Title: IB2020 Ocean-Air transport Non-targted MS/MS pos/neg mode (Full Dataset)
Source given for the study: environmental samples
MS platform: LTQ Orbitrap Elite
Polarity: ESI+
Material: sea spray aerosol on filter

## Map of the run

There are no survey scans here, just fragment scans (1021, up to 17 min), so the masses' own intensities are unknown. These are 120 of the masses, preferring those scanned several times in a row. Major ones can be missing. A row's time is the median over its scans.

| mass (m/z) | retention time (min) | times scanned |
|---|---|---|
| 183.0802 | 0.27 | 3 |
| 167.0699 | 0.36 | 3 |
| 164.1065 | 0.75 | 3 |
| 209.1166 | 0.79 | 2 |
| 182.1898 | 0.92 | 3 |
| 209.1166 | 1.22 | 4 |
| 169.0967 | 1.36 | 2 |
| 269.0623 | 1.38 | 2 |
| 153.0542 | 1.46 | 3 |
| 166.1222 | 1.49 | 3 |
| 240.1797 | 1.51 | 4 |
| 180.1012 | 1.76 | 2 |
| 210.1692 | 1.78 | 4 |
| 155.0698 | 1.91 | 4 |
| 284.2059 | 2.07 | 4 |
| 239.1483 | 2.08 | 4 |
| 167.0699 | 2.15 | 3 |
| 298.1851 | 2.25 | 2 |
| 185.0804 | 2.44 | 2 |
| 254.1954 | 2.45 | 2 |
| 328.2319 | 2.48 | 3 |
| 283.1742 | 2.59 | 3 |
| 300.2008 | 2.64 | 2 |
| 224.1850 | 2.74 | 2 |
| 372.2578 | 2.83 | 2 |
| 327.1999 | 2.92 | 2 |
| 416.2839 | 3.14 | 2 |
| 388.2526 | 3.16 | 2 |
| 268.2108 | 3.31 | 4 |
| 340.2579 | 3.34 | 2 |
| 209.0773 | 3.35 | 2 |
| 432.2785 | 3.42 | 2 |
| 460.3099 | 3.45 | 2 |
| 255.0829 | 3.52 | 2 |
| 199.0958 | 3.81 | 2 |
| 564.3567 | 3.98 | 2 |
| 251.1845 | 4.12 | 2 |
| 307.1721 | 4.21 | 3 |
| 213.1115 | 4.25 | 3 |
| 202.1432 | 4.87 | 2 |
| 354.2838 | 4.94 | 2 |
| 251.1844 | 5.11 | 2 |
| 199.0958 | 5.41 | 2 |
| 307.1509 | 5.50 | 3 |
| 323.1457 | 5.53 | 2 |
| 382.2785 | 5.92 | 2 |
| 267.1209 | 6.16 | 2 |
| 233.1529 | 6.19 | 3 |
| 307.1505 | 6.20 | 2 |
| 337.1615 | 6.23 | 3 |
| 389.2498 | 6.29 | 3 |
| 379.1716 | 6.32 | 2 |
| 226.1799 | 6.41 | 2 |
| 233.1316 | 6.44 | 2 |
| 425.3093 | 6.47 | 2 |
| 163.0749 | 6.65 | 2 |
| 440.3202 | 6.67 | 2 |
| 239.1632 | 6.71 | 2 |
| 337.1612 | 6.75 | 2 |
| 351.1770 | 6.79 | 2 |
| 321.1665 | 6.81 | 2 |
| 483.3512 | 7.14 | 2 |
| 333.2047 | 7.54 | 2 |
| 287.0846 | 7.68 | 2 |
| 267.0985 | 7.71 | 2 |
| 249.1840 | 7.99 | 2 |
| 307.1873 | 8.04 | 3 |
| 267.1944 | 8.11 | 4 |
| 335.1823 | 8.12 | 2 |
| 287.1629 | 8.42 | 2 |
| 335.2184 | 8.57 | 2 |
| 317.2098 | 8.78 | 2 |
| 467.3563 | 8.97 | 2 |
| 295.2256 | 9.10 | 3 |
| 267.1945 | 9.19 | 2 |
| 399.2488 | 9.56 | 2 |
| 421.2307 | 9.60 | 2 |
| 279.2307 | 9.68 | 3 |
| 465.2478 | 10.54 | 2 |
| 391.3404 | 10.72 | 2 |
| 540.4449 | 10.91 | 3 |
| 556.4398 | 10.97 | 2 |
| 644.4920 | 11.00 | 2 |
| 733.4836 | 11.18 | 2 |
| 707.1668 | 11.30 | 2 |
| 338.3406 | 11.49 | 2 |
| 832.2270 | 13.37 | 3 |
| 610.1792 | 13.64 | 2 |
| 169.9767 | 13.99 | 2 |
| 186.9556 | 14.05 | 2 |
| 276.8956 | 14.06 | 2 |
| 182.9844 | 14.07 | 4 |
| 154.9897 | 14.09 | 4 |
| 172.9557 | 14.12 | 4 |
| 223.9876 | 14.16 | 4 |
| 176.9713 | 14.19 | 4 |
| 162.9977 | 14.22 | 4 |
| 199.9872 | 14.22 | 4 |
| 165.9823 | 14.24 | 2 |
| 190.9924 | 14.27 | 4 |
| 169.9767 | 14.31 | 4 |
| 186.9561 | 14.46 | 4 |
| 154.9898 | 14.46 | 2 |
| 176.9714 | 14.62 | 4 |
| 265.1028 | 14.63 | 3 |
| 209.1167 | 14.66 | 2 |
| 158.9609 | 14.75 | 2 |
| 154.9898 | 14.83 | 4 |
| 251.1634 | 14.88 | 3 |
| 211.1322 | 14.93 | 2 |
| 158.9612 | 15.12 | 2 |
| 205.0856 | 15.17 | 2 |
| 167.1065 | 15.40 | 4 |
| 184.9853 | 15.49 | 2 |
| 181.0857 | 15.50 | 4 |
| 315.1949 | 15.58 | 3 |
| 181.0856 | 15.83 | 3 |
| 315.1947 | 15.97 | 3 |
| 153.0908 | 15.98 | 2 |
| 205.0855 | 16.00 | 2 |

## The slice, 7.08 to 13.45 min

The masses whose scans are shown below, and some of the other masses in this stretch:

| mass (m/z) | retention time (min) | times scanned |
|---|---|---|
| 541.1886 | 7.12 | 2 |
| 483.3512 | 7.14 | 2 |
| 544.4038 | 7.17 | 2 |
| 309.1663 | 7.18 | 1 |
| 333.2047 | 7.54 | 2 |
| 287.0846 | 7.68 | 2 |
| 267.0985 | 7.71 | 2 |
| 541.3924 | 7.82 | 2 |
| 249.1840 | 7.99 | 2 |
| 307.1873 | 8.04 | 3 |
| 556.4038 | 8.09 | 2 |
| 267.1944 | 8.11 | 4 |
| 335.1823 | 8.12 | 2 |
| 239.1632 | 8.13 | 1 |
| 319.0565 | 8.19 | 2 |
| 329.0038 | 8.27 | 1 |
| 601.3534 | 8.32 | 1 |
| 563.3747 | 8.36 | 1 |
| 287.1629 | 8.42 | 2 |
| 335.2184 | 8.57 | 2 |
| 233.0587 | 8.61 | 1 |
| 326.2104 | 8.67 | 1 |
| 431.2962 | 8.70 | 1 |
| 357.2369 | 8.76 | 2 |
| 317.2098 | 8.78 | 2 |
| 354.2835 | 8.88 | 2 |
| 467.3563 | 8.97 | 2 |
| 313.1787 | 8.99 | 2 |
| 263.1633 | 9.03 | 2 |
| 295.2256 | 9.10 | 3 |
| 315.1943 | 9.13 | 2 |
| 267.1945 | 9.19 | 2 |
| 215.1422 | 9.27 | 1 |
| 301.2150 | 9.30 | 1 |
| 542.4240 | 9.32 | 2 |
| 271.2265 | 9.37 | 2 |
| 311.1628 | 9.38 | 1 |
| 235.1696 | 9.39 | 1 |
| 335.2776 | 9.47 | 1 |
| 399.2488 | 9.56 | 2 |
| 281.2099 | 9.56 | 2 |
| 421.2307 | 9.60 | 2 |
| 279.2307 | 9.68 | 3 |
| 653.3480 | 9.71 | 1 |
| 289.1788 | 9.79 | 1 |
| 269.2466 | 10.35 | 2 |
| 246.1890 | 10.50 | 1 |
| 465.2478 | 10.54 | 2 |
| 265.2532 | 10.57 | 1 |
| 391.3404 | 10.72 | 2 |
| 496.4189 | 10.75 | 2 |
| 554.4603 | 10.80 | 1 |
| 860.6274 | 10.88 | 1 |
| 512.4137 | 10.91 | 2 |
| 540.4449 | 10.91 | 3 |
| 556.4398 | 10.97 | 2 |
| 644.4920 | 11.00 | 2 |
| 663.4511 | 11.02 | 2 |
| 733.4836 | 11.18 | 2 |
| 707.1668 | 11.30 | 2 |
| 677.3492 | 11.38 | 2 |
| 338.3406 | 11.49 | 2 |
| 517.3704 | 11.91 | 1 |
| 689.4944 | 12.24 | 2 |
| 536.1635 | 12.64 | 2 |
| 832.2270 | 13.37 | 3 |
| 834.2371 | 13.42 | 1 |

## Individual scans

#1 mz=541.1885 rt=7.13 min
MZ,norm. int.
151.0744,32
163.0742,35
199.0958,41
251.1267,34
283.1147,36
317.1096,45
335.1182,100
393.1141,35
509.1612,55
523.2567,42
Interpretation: Precursor loses CH4O to 509.1612.

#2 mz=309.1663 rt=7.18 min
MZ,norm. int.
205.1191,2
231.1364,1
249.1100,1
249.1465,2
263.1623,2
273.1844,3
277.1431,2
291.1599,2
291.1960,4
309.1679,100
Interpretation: Best ion formula, uncertain: C17H25O5+. Estimated probability 0.79.
Assigned peaks: 231.1364: C15H19O2+ loss of C2H6O3 | 263.1623: C16H23O3+ loss of CH2O2 | 277.1431: C16H21O4+ loss of CH4O | 309.1679: C17H25O5+ (precursor)

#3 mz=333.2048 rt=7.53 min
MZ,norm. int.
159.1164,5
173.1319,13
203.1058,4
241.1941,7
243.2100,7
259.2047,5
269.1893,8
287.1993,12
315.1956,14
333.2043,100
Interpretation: Likely formula C20H28O4 ([M+H]+, ion C20H29O4+). Estimated probability 0.94.
Assigned peaks: 159.1164: C12H15+ loss of C8H14O4 | 173.1319: C13H17+ loss of C7H12O4 | 203.1058: C13H15O2+ loss of C7H14O2 | 241.1941: C18H25+ loss of C2H4O4 | 243.2100: C18H27+ loss of C2H2O4 | 259.2047: C18H27O+ loss of C2H2O3 | 269.1893: C19H25O+ loss of CH2O2 + H2O | 287.1993: C19H27O2+ loss of CH2O2 | 333.2043: C20H29O4+ (precursor)

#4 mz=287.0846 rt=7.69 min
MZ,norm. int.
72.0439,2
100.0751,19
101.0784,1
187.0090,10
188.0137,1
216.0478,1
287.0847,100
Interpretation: Small ions: 100.0751 C5H10NO+, 72.0439 C3H6NO+.

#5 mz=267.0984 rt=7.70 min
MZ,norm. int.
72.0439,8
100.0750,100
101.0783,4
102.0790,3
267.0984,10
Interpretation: Small ions: 100.0750 C5H10NO+, 72.0439 C3H6NO+.

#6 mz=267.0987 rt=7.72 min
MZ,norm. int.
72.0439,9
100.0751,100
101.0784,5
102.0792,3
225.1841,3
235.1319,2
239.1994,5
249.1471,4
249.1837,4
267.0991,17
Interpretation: Small ions: 100.0751 C5H10NO+, 72.0439 C3H6NO+.

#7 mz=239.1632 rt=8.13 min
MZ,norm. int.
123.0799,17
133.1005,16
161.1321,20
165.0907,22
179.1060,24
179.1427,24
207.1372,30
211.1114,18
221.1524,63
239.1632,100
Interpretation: The ion is C14H23O3+. A better scan would help confirm this. Estimated probability 0.96.
Assigned peaks: 123.0799: C8H11O+ loss of C6H12O2 | 133.1005: C10H13+ loss of C4H10O3 | 161.1321: C12H17+ loss of C2H6O3 | 165.0907: C10H13O2+ loss of C4H10O | 179.1060: C11H15O2+ loss of C3H8O | 179.1427: C12H19O+ loss of C2H4O2 | 207.1372: C13H19O2+ loss of CH4O | 221.1524: C14H21O2+ loss of H2O | 239.1632: C14H23O3+ (precursor)

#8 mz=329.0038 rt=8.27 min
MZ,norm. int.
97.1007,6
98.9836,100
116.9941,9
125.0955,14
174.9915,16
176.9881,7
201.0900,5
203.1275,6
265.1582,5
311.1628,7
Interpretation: Small ions: 125.0955 C8H13O+, 97.1007 C7H13+.

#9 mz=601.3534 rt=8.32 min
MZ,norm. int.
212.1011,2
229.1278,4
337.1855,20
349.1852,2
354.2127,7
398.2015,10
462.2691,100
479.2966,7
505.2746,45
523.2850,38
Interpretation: Unassigned.

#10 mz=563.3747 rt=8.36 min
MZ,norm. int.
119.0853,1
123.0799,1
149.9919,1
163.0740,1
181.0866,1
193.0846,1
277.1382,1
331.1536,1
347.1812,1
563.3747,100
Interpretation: The ion is C27H56NaO10+. Another ion of the same compound would help confirm this.

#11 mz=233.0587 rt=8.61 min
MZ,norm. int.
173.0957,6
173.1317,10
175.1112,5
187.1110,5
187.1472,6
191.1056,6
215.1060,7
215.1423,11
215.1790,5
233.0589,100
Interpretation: Unknown.

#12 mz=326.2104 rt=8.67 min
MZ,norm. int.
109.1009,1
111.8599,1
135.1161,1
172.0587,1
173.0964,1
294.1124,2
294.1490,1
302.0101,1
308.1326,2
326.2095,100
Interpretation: Best ion formula, uncertain: C21H28NO2+. A better scan would help confirm this.

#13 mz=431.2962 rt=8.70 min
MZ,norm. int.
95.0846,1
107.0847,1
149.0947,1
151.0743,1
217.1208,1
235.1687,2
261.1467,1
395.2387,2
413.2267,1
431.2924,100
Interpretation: Small ions: 107.0847 C8H11+.

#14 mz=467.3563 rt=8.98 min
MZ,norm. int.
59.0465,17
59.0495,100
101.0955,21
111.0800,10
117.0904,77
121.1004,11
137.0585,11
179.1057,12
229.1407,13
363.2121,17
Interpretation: The ion is C24H51O8+. Another ion of the same compound would help confirm this. Estimated probability 0.92.
Assigned peaks: 59.0495: C3H7O+ | 101.0955: C6H13O+ | 111.0800: C7H11O+ | 117.0904: C6H13O2+ | 121.1004: C9H13+ | 137.0585: C8H9O2+ | 179.1057: C11H15O2+

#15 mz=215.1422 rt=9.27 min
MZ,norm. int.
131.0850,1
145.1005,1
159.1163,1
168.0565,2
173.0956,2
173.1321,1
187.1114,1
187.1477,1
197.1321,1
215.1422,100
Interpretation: The ion is C15H19O+. Estimated probability 1.00.
Assigned peaks: 131.0850: C10H11+ loss of C5H8O | 145.1005: C11H13+ loss of C4H6O | 159.1163: C12H15+ loss of C3H4O | 173.0956: C12H13O+ loss of C3H6 | 173.1321: C13H17+ loss of C2H2O | 187.1114: C13H15O+ loss of C2H4 | 187.1477: C14H19+ loss of CO | 197.1321: C15H17+ loss of H2O | 215.1422: C15H19O+ (precursor)
Structure candidates for C15H20O2 [M+H-H2O]+, most likely first: 0.15 C=C1C(=O)OC2CC3(C)CCCC(=C)C3CC12 | 0.85 not listed

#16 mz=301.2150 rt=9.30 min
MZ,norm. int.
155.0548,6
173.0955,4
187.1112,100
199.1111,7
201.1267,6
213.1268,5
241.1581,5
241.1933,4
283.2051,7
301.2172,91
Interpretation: Tentative formulas, best first: C20H29O2+, score 0.93. Under C20H29O2+: assigned product ions: 283.2051 C20H27O+, 241.1581 C17H21O+, 213.1268 C15H17O+, 201.1267 C14H17O+, 199.1111 C14H15O+, 187.1112 C13H15O+.

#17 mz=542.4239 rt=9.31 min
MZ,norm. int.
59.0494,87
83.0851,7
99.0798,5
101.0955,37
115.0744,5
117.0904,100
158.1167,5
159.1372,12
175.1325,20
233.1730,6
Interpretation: Likely formula C27H56O9 ([M+NH4]+, ion C27H60NO9+). Estimated probability 0.97.
Assigned peaks: 59.0494: C3H7O+ | 83.0851: C6H11+ | 99.0798: C6H11O+ | 101.0955: C6H13O+ | 115.0744: C6H11O2+ | 117.0904: C6H13O2+ | 158.1167: C8H16NO2+ | 159.1372: C9H19O2+ | 175.1325: C9H19O3+ | 233.1730: C12H25O4+
Structure candidates for C27H56O9 [M+NH4]+, most likely first: 0.21 CCCOC(C)COC(C)COC(C)COC(C)COC(C)COC(C)COC(C)COC(C)CO | 0.15 CC(O)COC(C)COC(C)COC(C)COC(C)COC(C)COC(C)COC(C)COC(C)C (in silico) | 0.64 not listed

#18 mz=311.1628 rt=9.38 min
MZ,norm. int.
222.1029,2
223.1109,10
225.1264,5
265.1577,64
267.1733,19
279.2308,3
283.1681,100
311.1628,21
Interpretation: The ion is C20H23O3+. Estimated probability 0.97.
Assigned peaks: 223.1109: C16H15O+ loss of C4H8O2 | 225.1264: C16H17O+ loss of C4H6O2 | 265.1577: C19H21O+ loss of CH2O2 | 267.1733: C19H23O+ loss of CO2 | 283.1681: C19H23O2+ loss of CO | 311.1628: C20H23O3+ (precursor)

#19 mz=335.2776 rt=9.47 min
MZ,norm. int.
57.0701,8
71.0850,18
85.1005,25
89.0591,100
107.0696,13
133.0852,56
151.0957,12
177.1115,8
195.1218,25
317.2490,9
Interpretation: Likely formula C18H38O5 ([M+H]+, ion C18H39O5+). Estimated probability 0.95.
Assigned peaks: 57.0701: C4H9+ | 71.0850: C5H11+ | 85.1005: C6H13+ | 107.0696: C4H11O3+ | 151.0957: C6H15O4+ loss of C12H24O | 195.1218: C8H19O5+ loss of C10H20

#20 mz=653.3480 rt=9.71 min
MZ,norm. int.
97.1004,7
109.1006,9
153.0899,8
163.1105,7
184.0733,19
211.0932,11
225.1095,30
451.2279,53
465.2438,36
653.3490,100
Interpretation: Small ions: 109.1006 C8H13+, 97.1004 C7H13+.

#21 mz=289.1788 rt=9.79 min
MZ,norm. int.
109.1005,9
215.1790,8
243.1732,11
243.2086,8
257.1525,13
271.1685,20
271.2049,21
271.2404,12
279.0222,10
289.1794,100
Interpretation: The ion is C18H25O3+. Estimated probability 0.99.
Assigned peaks: 109.1005: C8H13+ loss of C10H12O3 | 215.1790: C16H23+ loss of C2H2O3 | 243.1732: C17H23O+ loss of CH2O2 | 257.1525: C17H21O2+ loss of CH4O | 271.1685: C18H23O2+ loss of H2O | 289.1794: C18H25O3+ (precursor)

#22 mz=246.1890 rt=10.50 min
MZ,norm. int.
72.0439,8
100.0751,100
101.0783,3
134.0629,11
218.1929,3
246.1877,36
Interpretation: Small ions: 100.0751 C5H10NO+, 72.0439 C3H6NO+.

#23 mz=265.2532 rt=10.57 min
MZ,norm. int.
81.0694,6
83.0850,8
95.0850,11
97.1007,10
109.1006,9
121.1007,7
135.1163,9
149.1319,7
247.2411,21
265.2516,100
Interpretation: Small ions: 149.1319 C11H17+, 135.1163 C10H15+, 121.1007 C9H13+, 109.1006 C8H13+, 97.1007 C7H13+, 95.0850 C7H11+, 83.0850 C6H11+, 81.0694 C6H9+.

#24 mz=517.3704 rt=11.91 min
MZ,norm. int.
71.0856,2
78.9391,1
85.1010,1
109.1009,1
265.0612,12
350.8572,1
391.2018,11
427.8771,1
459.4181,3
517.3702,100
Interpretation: Small ions: 109.1009 C8H13+, 85.1010 C6H13+, 71.0856 C5H11+.

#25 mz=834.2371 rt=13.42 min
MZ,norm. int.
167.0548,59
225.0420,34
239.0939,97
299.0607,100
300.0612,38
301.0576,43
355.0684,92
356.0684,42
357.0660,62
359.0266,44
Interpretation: Unknown.

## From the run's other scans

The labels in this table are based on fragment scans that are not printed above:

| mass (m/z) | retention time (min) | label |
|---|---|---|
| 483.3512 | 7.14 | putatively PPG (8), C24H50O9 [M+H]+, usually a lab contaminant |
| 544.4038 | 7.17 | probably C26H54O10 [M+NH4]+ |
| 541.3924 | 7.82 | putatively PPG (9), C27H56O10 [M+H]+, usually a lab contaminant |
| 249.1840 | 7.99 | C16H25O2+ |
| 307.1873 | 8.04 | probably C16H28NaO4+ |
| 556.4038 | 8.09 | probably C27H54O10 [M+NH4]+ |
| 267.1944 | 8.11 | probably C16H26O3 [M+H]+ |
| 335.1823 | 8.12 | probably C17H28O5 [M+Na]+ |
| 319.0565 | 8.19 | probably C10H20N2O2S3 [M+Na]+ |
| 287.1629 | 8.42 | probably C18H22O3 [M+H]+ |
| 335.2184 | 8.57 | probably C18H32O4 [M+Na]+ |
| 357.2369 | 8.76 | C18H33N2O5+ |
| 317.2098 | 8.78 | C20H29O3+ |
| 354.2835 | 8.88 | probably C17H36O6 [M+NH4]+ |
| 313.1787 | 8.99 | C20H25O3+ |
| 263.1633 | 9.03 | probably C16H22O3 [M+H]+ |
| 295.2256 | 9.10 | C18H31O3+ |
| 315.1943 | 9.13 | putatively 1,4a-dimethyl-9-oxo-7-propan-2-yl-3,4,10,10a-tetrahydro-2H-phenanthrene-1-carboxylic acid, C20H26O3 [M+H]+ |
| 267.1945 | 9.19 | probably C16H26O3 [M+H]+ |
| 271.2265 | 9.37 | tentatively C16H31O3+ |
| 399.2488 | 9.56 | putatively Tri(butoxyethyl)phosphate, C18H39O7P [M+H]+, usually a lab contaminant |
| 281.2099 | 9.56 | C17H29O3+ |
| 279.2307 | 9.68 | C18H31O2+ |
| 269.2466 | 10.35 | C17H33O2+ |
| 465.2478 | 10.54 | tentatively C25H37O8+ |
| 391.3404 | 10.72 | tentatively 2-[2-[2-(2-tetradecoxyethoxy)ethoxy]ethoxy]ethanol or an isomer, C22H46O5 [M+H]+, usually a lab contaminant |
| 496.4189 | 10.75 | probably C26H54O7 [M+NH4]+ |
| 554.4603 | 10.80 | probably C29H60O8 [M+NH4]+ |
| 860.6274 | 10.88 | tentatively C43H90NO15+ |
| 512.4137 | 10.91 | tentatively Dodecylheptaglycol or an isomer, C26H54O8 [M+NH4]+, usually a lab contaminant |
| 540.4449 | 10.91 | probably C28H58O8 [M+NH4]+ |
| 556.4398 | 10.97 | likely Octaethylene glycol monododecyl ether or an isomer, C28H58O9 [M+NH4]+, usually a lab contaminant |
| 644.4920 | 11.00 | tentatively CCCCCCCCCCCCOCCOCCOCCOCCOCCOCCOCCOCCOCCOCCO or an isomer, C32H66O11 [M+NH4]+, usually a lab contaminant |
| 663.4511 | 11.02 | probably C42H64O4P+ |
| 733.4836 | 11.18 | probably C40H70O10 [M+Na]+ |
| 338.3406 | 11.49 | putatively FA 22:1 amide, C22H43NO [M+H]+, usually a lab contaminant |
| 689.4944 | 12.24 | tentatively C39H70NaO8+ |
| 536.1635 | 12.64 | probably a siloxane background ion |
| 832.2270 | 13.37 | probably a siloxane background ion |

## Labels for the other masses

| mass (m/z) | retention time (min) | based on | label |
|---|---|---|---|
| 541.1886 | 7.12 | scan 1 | unknown |
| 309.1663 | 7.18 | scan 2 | tentatively C17H25O5+ |
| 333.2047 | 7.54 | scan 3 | probably C20H28O4 [M+H]+ |
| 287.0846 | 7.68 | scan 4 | unknown |
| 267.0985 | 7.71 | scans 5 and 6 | unknown |
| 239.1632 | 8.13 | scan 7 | probably C14H23O3+ |
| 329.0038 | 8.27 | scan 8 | unknown |
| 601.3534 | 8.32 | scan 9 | unknown |
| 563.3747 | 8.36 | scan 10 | probably C27H56NaO10+ |
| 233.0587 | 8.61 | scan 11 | unknown |
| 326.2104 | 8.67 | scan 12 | tentatively C21H28NO2+ |
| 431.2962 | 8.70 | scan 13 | unknown |
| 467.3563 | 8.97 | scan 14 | probably C24H51O8+ |
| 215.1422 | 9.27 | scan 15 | C15H19O+ |
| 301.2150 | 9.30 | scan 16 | unknown |
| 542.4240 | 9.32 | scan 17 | probably C27H56O9 [M+NH4]+ |
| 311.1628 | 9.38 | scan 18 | C20H23O3+ |
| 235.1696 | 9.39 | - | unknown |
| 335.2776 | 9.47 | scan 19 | probably C18H38O5 [M+H]+ |
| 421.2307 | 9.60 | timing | probably [M+Na]+ of the molecule that gives 399.2488 (putatively Tri(butoxyethyl)phosphate), usually a lab contaminant |
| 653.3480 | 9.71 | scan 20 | unknown |
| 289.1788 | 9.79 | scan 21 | C18H25O3+ |
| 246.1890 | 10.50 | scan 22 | unknown |
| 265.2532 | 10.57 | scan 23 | unknown |
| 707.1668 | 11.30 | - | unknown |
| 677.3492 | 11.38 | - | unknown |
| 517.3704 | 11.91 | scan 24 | unknown |
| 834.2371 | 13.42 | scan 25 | unknown |

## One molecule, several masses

- At 9.56 min, 2 masses probably come from one molecule, putatively Tri(butoxyethyl)phosphate (C18H39O7P), usually a lab contaminant: 399.2488 [M+H]+ and 421.2307 [M+Na]+.